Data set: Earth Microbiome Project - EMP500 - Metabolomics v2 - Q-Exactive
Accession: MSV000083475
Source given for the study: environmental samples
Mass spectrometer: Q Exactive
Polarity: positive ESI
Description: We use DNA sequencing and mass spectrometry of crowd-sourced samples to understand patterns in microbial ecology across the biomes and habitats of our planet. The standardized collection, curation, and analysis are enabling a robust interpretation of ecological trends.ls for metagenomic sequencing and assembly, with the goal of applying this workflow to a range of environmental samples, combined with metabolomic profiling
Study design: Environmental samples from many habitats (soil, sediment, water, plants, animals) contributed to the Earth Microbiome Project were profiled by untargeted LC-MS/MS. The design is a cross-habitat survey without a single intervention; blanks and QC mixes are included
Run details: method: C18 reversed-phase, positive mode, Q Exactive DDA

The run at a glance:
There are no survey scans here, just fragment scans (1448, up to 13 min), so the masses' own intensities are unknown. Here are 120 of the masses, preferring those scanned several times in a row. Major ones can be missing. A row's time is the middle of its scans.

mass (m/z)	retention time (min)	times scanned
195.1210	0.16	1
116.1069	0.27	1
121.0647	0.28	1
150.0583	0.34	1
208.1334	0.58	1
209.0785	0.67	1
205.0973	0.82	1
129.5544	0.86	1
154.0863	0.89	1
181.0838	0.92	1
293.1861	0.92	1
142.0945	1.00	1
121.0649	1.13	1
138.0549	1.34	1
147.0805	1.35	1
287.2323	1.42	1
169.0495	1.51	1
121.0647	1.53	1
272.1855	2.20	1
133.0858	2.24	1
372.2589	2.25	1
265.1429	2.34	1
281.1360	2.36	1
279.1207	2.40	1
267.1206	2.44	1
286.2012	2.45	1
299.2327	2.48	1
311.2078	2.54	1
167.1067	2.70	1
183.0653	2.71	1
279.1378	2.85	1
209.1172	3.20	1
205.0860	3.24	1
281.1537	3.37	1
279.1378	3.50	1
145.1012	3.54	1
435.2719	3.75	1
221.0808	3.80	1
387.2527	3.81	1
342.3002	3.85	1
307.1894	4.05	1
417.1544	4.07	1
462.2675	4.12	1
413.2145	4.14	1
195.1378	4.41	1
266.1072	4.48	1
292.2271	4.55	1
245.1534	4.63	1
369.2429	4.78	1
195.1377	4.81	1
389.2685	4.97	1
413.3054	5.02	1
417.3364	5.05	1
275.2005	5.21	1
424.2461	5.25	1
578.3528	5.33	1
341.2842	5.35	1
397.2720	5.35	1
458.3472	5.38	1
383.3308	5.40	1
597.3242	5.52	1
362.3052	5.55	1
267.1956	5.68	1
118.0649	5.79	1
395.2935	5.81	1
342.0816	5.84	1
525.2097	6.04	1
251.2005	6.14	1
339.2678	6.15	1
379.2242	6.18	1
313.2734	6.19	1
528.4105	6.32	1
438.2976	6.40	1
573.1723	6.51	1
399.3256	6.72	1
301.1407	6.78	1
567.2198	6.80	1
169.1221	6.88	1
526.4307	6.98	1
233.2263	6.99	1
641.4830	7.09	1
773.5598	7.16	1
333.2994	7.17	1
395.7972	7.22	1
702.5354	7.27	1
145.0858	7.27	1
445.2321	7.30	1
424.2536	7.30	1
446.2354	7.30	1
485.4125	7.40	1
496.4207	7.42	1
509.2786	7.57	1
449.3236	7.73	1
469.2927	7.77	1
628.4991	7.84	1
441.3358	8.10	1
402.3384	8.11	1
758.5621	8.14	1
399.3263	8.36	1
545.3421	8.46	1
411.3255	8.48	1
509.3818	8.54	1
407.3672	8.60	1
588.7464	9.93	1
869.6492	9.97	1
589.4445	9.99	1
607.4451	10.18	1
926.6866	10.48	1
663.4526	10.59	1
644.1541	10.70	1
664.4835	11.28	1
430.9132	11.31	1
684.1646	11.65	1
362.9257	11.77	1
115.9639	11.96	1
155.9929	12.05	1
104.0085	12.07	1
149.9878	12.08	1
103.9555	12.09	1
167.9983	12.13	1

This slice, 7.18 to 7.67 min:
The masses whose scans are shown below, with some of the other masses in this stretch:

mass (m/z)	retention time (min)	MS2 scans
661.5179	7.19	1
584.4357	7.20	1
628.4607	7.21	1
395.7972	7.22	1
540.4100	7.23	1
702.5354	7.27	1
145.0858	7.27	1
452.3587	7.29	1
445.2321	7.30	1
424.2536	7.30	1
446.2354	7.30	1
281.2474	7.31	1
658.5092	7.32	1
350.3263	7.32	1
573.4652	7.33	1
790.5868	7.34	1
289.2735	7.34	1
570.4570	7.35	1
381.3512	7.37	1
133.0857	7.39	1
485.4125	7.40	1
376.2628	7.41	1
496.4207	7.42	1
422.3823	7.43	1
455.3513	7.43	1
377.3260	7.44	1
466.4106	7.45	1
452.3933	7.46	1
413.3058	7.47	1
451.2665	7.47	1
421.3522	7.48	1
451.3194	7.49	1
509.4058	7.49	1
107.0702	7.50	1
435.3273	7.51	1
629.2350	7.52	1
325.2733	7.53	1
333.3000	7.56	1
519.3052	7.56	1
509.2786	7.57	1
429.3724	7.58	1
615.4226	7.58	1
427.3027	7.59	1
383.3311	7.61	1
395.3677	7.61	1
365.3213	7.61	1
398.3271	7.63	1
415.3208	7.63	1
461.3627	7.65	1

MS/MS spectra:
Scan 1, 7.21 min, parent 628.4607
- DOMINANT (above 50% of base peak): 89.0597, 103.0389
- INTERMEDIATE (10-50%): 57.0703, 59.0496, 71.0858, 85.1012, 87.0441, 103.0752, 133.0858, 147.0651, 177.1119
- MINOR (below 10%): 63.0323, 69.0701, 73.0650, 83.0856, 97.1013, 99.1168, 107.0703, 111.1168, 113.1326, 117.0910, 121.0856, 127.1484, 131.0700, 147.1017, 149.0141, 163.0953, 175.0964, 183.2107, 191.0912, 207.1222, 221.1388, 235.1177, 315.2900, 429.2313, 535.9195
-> [M+NH4]+ of C31H62O11; a weak lead is CCCCCCCCCCCCCOCCOCCOCCOCCOCCOCCOCCOCCOCC(=O)O or something close to it.
Fragment ions: 57.0703 C4H9+ | 59.0496 C3H7O+ | 69.0701 C5H9+ | 71.0858 C5H11+ | 73.0650 C4H9O+ | 85.1012 C6H13+ | 87.0441 C4H7O2+ | 89.0597 C4H9O2+ | 97.1013 C7H13+ | 99.1168 C7H15+ | 103.0389 C4H7O3+ | 103.0752 C5H11O2+ | 111.1168 C8H15+ | 113.1326 C8H17+ | 117.0910 C6H13O2+ | 131.0700 C6H11O3+ | 133.0858 C6H13O3+ | 147.0651 C6H11O4+ | 175.0964 C8H15O4+ | 177.1119 C8H17O4+ | 191.0912 C8H15O5+ | 207.1222 C9H19O5+ | 235.1177 C10H19O6+

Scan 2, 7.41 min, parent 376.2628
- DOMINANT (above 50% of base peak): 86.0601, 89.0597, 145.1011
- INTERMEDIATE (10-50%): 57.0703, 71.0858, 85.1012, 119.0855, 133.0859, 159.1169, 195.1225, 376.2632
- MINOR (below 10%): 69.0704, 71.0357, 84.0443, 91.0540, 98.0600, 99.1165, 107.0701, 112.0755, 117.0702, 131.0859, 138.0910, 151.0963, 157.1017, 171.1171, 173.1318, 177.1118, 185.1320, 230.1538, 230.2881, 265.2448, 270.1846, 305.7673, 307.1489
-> Low-mass fragments fit 159.1169 C12H15+, 151.0963 C6H15O4+, 145.1011 C11H13+, 133.0859 C6H13O3+, 119.0855 C9H11+, 117.0702 C9H9+, 107.0701 C4H11O3+, 89.0597 C4H9O2+, 86.0601 C4H8NO+, 85.1012 C6H13+, 71.0858 C5H11+, 57.0703 C4H9+.

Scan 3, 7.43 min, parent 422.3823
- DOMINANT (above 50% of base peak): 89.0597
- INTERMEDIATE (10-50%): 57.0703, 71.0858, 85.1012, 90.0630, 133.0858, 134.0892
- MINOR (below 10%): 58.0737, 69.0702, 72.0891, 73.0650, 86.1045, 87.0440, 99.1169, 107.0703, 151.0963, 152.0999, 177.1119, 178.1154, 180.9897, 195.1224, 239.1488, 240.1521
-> [M+NH4]+ of C23H48O5; a weak lead is 2-[2-[2-(2-pentadecoxyethoxy)ethoxy]ethoxy]ethanol, CCCCCCCCCCCCCCCOCCOCCOCCOCCO or something close to it.
Fragment ions: 57.0703 C4H9+ | 71.0858 C5H11+ | 85.1012 C6H13+

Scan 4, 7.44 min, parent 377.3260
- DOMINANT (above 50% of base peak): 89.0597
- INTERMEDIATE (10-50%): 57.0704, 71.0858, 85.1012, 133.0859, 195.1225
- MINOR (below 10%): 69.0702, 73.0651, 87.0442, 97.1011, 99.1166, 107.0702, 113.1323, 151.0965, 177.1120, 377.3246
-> [M+H]+ of C21H44O5; a weak lead is 2-[2-[2-(2-tridecoxyethoxy)ethoxy]ethoxy]ethanol, CCCCCCCCCCCCCOCCOCCOCCOCCO or something close to it. Likely class: Organooxygen compounds.
Fragment ions: 57.0704 C4H9+ | 71.0858 C5H11+ | 85.1012 C6H13+ | 107.0702 C4H11O3+ | 151.0965 C6H15O4+ | 195.1225 C8H19O5+ | 377.3246 C21H45O5+ precursor

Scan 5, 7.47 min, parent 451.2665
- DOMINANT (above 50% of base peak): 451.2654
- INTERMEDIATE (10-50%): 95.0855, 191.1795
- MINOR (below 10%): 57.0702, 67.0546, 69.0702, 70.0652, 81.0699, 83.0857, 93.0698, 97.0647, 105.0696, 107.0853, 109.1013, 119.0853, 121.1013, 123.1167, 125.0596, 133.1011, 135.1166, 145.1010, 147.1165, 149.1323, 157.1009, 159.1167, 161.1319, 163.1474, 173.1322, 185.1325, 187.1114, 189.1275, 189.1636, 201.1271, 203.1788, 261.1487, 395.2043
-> Precursor loses C4H8 to 395.2043. Low-mass fragments fit 173.1322 C13H17+, 161.1319 C12H17+, 159.1167 C12H15+, 157.1009 C12H13+, 149.1323 C11H17+, 147.1165 C11H15+, 145.1010 C11H13+, 135.1166 C10H15+, 133.1011 C10H13+, 125.0596 C7H9O2+, 123.1167 C9H15+, 121.1013 C9H13+, 119.0853 C9H11+, 109.1013 C8H13+, 107.0853 C8H11+, 105.0696 C8H9+, 97.0647 C6H9O+, 95.0855 C7H11+, 93.0698 C7H9+, 83.0857 C6H11+, 81.0699 C6H9+, 70.0652 C4H8N+, 69.0702 C5H9+, 67.0546 C5H7+, 57.0702 C4H9+.

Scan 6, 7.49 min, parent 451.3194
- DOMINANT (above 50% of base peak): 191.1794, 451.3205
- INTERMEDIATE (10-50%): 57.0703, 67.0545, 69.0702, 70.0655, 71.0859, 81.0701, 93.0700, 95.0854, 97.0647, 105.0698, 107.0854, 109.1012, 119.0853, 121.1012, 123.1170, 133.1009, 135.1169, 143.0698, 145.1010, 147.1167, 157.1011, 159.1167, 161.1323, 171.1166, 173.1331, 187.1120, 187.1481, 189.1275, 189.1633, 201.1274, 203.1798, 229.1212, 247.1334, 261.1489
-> Low-mass fragments fit 171.1166 C13H15+, 161.1323 C12H17+, 159.1167 C12H15+, 157.1011 C12H13+, 147.1167 C11H15+, 145.1010 C11H13+, 143.0698 C7H11O3+, 135.1169 C10H15+, 133.1009 C10H13+, 123.1170 C9H15+, 121.1012 C9H13+, 119.0853 C9H11+, 109.1012 C8H13+, 107.0854 C8H11+, 105.0698 C8H9+, 97.0647 C6H9O+, 95.0854 C7H11+, 93.0700 C7H9+, 81.0701 C6H9+, 71.0859 C5H11+, 70.0655 C4H8N+, 69.0702 C5H9+, 67.0545 C5H7+, 57.0703 C4H9+.

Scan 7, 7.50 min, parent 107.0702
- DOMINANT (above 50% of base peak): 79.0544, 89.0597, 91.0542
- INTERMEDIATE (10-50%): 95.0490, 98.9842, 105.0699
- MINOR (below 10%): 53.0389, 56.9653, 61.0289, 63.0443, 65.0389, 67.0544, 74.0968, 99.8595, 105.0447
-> The ion is C4H11O3+. Some main peaks are unassigned, so the spectrum may be mixed.

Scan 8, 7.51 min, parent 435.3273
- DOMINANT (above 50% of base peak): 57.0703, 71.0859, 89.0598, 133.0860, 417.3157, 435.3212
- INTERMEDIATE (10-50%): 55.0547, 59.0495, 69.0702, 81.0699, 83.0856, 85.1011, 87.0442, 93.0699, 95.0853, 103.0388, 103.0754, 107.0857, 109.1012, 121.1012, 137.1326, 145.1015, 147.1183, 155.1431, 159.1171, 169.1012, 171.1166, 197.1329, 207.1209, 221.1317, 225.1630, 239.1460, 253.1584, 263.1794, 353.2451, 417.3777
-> Precursor loses H2O to 417.3157. Low-mass fragments fit 171.1166 C13H15+, 169.1012 C13H13+, 159.1171 C12H15+, 155.1431 C10H19O+, 145.1015 C11H13+, 137.1326 C10H17+, 133.0860 C6H13O3+, 121.1012 C9H13+, 109.1012 C8H13+, 107.0857 C8H11+, 103.0754 C5H11O2+, 103.0388 C4H7O3+, 95.0853 C7H11+, 93.0699 C7H9+, 89.0598 C4H9O2+, 87.0442 C4H7O2+, 85.1011 C6H13+, 83.0856 C6H11+, 81.0699 C6H9+, 71.0859 C5H11+, 69.0702 C5H9+, 59.0495 C3H7O+, 57.0703 C4H9+, 55.0547 C4H7+.

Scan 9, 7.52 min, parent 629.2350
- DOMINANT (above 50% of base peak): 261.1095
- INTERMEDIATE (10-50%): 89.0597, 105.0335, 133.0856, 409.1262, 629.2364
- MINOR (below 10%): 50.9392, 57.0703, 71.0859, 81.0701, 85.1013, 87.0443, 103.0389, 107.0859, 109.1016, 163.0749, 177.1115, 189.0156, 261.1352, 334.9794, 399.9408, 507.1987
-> Ion C34H38NaO10+, likely [M+Na]+ of C34H38O10; structure open.
Fragment ions: 57.0703 C4H9+ | 71.0859 C5H11+ | 85.1013 C6H13+ | 87.0443 C4H7O2+ | 103.0389 C4H7O3+ | 105.0335 C7H5O+ | 163.0749 C10H11O2+ | 189.0156 C8H6NaO4+ | 261.1095 C13H18NaO4+ | 409.1262 C21H22NaO7+ | 507.1987 C27H32NaO8+ | 629.2364 C34H38NaO10+ precursor

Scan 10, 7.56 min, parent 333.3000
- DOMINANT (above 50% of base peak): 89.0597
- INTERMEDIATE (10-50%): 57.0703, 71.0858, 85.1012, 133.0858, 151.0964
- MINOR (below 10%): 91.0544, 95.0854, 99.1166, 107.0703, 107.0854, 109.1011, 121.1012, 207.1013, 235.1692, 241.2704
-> [M+H]+ of C19H40O4; a weak lead is 2-[2-(2-tridecoxyethoxy)ethoxy]ethanol, CCCCCCCCCCCCCOCCOCCOCCO or something close to it.
Fragment ions: 57.0703 C4H9+ | 71.0858 C5H11+ | 85.1012 C6H13+ | 107.0703 C4H11O3+ | 151.0964 C6H15O4+

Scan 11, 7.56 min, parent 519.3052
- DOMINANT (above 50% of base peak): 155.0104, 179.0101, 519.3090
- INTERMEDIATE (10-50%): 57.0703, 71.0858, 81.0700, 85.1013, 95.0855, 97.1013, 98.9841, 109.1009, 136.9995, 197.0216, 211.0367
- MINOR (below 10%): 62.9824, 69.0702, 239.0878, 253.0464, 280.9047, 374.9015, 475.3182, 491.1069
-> Low-mass fragments fit 109.1009 C8H13+, 97.1013 C7H13+, 95.0855 C7H11+, 85.1013 C6H13+, 81.0700 C6H9+, 71.0858 C5H11+, 69.0702 C5H9+, 57.0703 C4H9+.

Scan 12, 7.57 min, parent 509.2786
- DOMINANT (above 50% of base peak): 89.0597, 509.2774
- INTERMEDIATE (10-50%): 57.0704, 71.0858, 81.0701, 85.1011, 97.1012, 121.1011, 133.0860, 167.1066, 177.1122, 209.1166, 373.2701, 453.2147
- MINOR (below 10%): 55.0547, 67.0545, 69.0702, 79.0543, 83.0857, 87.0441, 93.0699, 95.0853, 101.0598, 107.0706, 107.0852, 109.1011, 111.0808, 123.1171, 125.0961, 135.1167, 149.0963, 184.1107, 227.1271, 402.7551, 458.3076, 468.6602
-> Best ion formula, uncertain: C29H43NaO4P+. Another ion of the same compound would help confirm this.

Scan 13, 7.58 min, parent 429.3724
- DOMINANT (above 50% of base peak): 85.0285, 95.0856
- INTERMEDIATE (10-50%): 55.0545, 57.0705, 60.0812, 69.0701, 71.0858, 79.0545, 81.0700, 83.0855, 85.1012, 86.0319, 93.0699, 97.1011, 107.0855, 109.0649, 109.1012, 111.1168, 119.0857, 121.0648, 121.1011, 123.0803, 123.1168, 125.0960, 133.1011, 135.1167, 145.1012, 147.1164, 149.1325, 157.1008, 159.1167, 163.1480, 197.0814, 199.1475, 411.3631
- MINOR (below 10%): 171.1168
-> Low-mass fragments fit 171.1168 C13H15+, 163.1480 C12H19+, 159.1167 C12H15+, 157.1008 C12H13+, 149.1325 C11H17+, 147.1164 C11H15+, 145.1012 C11H13+, 135.1167 C10H15+, 133.1011 C10H13+, 125.0960 C8H13O+, 123.1168 C9H15+, 123.0803 C8H11O+, 121.1011 C9H13+, 121.0648 C8H9O+, 119.0857 C9H11+, 111.1168 C8H15+, 109.1012 C8H13+, 109.0649 C7H9O+, 107.0855 C8H11+, 97.1011 C7H13+, 95.0856 C7H11+, 93.0699 C7H9+, 85.1012 C6H13+, 85.0285 C4H5O2+, 83.0855 C6H11+, 81.0700 C6H9+, 79.0545 C6H7+, 71.0858 C5H11+, 69.0701 C5H9+, 60.0812 C3H10N+, 55.0545 C4H7+.

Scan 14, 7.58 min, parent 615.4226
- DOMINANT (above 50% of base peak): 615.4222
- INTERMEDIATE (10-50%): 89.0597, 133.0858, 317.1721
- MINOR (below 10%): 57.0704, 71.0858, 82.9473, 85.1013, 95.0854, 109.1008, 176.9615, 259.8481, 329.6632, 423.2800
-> Ion C35H60NaO7+, likely [M+Na]+ of C35H60O7; structure open.
Fragment ions: 57.0704 C4H9+ | 71.0858 C5H11+ | 85.1013 C6H13+ | 95.0854 C7H11+ | 109.1008 C8H13+ | 317.1721 C17H26NaO4+ | 615.4222 C35H60NaO7+ precursor

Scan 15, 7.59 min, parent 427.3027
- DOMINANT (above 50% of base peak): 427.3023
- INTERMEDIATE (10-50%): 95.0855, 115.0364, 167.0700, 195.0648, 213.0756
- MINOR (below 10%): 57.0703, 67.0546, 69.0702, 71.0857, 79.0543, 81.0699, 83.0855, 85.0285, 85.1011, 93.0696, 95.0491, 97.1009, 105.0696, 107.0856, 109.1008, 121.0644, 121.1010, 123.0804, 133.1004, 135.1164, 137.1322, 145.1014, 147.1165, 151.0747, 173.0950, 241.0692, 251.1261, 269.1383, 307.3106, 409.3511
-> Candidate ion formulas, none certain: C22H44NaO6+, score 0.11. Low-mass fragments fit 147.1165 C11H15+, 145.1014 C11H13+, 137.1322 C10H17+, 135.1164 C10H15+, 123.0804 C8H11O+, 121.1010 C9H13+, 121.0644 C8H9O+, 109.1008 C8H13+, 107.0856 C8H11+, 105.0696 C8H9+, 97.1009 C7H13+, 95.0855 C7H11+, 95.0491 C6H7O+, 93.0696 C7H9+, 85.1011 C6H13+, 85.0285 C4H5O2+, 83.0855 C6H11+, 81.0699 C6H9+, 79.0543 C6H7+, 71.0857 C5H11+, 69.0702 C5H9+, 67.0546 C5H7+, 57.0703 C4H9+.

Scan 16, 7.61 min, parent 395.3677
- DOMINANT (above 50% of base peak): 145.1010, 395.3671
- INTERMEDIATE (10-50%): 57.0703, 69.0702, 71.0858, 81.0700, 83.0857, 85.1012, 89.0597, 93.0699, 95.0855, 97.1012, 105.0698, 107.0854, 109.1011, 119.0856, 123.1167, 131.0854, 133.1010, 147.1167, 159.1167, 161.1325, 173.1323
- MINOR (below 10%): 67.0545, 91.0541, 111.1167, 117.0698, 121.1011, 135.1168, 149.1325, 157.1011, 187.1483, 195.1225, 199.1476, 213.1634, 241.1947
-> Ion C29H47+, likely [M+H-2H2O]+ of C29H50O2; structure open.
Fragment ions: 57.0703 C4H9+ | 67.0545 C5H7+ | 69.0702 C5H9+ | 71.0858 C5H11+ | 81.0700 C6H9+ | 83.0857 C6H11+ | 85.1012 C6H13+ | 91.0541 C7H7+ | 93.0699 C7H9+ | 95.0855 C7H11+ | 97.1012 C7H13+ | 105.0698 C8H9+ | 107.0854 C8H11+ | 109.1011 C8H13+ | 111.1167 C8H15+ | 117.0698 C9H9+ | 119.0856 C9H11+ | 121.1011 C9H13+ | 123.1167 C9H15+ | 131.0854 C10H11+ | 133.1010 C10H13+ | 135.1168 C10H15+ | 145.1010 C11H13+ | 147.1167 C11H15+ | 149.1325 C11H17+ | 157.1011 C12H13+ | 159.1167 C12H15+ | 161.1325 C12H17+ | 173.1323 C13H17+ | 187.1483 C14H19+ | 199.1476 C15H19+ | 213.1634 C16H21+ | 241.1947 C18H25+ | 395.3671 C29H47+ precursor

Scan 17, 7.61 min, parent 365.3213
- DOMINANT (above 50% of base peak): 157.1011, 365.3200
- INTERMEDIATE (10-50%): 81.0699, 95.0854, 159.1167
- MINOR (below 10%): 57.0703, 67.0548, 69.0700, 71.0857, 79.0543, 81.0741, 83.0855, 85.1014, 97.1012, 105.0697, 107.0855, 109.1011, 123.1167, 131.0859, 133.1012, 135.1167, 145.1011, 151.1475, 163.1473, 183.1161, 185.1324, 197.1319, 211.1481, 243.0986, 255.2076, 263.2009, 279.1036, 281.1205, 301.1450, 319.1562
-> Best ion formula, uncertain: C27H41+.
Fragment ions: 57.0703 C4H9+ | 67.0548 C5H7+ | 69.0700 C5H9+ | 71.0857 C5H11+ | 79.0543 C6H7+ | 81.0699 C6H9+ | 83.0855 C6H11+ | 85.1014 C6H13+ | 95.0854 C7H11+ | 97.1012 C7H13+ | 105.0697 C8H9+ | 107.0855 C8H11+ | 109.1011 C8H13+ | 123.1167 C9H15+ | 131.0859 C10H11+ | 133.1012 C10H13+ | 135.1167 C10H15+ | 145.1011 C11H13+ | 151.1475 C11H19+ | 157.1011 C12H13+ | 159.1167 C12H15+ | 163.1473 C12H19+ | 183.1161 C14H15+ | 185.1324 C14H17+ | 197.1319 C15H17+ | 211.1481 C16H19+ | 365.3200 C27H41+ precursor

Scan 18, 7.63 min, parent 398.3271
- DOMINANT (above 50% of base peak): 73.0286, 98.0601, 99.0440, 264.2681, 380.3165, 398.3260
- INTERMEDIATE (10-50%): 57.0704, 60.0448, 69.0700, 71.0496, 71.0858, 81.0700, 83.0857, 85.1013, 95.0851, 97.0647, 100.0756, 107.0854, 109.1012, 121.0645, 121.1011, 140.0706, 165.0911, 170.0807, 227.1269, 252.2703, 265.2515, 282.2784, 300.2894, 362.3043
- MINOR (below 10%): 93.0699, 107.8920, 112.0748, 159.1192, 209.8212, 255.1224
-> Best ion formula, uncertain: C23H44NO4+.
Fragment ions: 57.0704 C4H9+ | 60.0448 C2H6NO+ | 69.0700 C5H9+ | 71.0496 C4H7O+ | 71.0858 C5H11+ | 73.0286 C3H5O2+ | 81.0700 C6H9+ | 83.0857 C6H11+ | 85.1013 C6H13+ | 93.0699 C7H9+ | 95.0851 C7H11+ | 97.0647 C6H9O+ | 98.0601 C5H8NO+ | 99.0440 C5H7O2+ | 100.0756 C5H10NO+ | 107.0854 C8H11+ | 109.1012 C8H13+ | 112.0748 C6H10NO+ | 121.0645 C8H9O+ | 121.1011 C9H13+ | 140.0706 C7H10NO2+ | 165.0911 C10H13O2+ | 170.0807 C8H12NO3+ | 227.1269 C12H19O4+ | 264.2681 C18H34N+ | 265.2515 C18H33O+ | 282.2784 C18H36NO+ | 300.2894 C18H38NO2+ (C5H6O2 lost) | 362.3043 C23H40NO2+ (2 H2O lost) | 380.3165 C23H42NO3+ (H2O lost) | 398.3260 C23H44NO4+ precursor

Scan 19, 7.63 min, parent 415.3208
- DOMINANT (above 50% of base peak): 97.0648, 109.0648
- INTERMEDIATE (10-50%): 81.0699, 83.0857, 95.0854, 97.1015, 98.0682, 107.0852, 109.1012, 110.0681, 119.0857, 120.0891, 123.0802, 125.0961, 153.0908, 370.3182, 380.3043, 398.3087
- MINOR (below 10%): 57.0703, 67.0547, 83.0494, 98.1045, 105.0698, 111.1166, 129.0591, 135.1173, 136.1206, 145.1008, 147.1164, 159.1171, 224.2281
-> Ion C27H43O3+, likely [M+H]+ of C27H42O3; structure open. Likely class: Steroids and steroid derivatives.
Fragment ions: 57.0703 C4H9+ | 67.0547 C5H7+ | 81.0699 C6H9+ | 83.0494 C5H7O+ | 83.0857 C6H11+ | 95.0854 C7H11+ | 97.0648 C6H9O+ | 97.1015 C7H13+ | 105.0698 C8H9+ | 107.0852 C8H11+ | 109.0648 C7H9O+ | 109.1012 C8H13+ | 111.1166 C8H15+ | 119.0857 C9H11+ | 123.0802 C8H11O+ | 125.0961 C8H13O+ | 135.1173 C10H15+ | 145.1008 C11H13+ | 147.1164 C11H15+ | 153.0908 C9H13O2+ | 159.1171 C12H15+
Chance of each structure for C27H42O3 [M+H]+: 0.07 Delta4-dafachronate, CC(CCCC(C)C1CCC2C3CCC4=CC(=O)CCC4(C)C3CCC12C)C(=O)O | 0.06 CC(CCCC(C)C1CCC2C3CCC4=CC(=O)CCC4(C)C3CCC12C)=C(O)O | 0.03 CCCCCCCC(=O)OC1CCC2C3CCC4=CC(=O)CCC4(C)C3CCC12C | 0.03 20S-Hydroxycholest-4-en-3,16-dione, CC(C)CCCC(C)(O)C1C(=O)CC2C3CCC4=CC(=O)CCC4(C)C3CCC21C | 0.81 none of these

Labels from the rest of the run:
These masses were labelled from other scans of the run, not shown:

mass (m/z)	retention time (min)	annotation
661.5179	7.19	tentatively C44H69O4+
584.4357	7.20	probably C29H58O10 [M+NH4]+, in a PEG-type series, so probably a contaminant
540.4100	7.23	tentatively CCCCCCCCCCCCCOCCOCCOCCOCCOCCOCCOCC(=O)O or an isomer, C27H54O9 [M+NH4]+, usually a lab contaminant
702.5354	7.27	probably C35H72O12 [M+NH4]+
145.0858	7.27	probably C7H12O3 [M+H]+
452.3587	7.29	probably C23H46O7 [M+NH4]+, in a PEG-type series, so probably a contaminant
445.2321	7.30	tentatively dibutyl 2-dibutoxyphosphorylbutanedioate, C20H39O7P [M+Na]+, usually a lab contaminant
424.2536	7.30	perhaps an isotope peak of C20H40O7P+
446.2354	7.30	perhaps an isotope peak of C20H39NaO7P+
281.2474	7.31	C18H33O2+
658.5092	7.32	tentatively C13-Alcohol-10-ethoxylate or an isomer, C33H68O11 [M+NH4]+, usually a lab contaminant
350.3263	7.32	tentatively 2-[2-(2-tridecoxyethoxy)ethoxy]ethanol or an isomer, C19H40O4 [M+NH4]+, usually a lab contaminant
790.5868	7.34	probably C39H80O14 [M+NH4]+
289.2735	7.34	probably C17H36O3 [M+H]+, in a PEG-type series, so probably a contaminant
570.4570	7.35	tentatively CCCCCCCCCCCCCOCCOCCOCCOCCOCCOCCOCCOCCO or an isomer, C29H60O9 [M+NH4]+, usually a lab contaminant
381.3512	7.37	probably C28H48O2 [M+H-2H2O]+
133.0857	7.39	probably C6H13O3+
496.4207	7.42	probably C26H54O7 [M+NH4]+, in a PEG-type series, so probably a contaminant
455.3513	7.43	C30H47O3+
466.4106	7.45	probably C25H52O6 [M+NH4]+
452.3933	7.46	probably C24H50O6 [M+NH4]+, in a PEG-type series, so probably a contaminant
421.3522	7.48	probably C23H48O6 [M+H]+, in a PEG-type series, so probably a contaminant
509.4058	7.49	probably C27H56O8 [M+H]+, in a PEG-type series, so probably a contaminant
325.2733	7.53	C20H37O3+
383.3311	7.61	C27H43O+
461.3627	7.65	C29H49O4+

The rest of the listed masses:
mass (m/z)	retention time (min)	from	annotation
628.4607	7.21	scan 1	tentatively CCCCCCCCCCCCCOCCOCCOCCOCCOCCOCCOCCOCCOCC(=O)O or an isomer, C31H62O11 [M+NH4]+, usually a lab contaminant
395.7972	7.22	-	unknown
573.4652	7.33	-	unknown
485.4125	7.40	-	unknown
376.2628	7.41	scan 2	unknown
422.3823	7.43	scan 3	tentatively 2-[2-[2-(2-pentadecoxyethoxy)ethoxy]ethoxy]ethanol or an isomer, C23H48O5 [M+NH4]+, usually a lab contaminant
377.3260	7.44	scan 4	tentatively 2-[2-[2-(2-tridecoxyethoxy)ethoxy]ethoxy]ethanol or an isomer, C21H44O5 [M+H]+, usually a lab contaminant
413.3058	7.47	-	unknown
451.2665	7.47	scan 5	unknown
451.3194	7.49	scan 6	unknown
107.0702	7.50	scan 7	probably C4H11O3+ (the spectrum may be mixed)
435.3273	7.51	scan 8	unknown
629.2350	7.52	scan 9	probably C34H38O10 [M+Na]+
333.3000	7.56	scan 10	tentatively 2-[2-(2-tridecoxyethoxy)ethoxy]ethanol or an isomer, C19H40O4 [M+H]+, usually a lab contaminant
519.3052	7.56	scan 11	unknown
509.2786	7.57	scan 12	tentatively C29H43NaO4P+
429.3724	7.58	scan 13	unknown
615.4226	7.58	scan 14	probably C35H60O7 [M+Na]+
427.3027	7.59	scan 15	unknown
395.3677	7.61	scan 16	probably C29H50O2 [M+H-2H2O]+
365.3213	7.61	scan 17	tentatively C27H41+
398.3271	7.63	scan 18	tentatively C23H44NO4+
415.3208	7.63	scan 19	probably C27H42O3 [M+H]+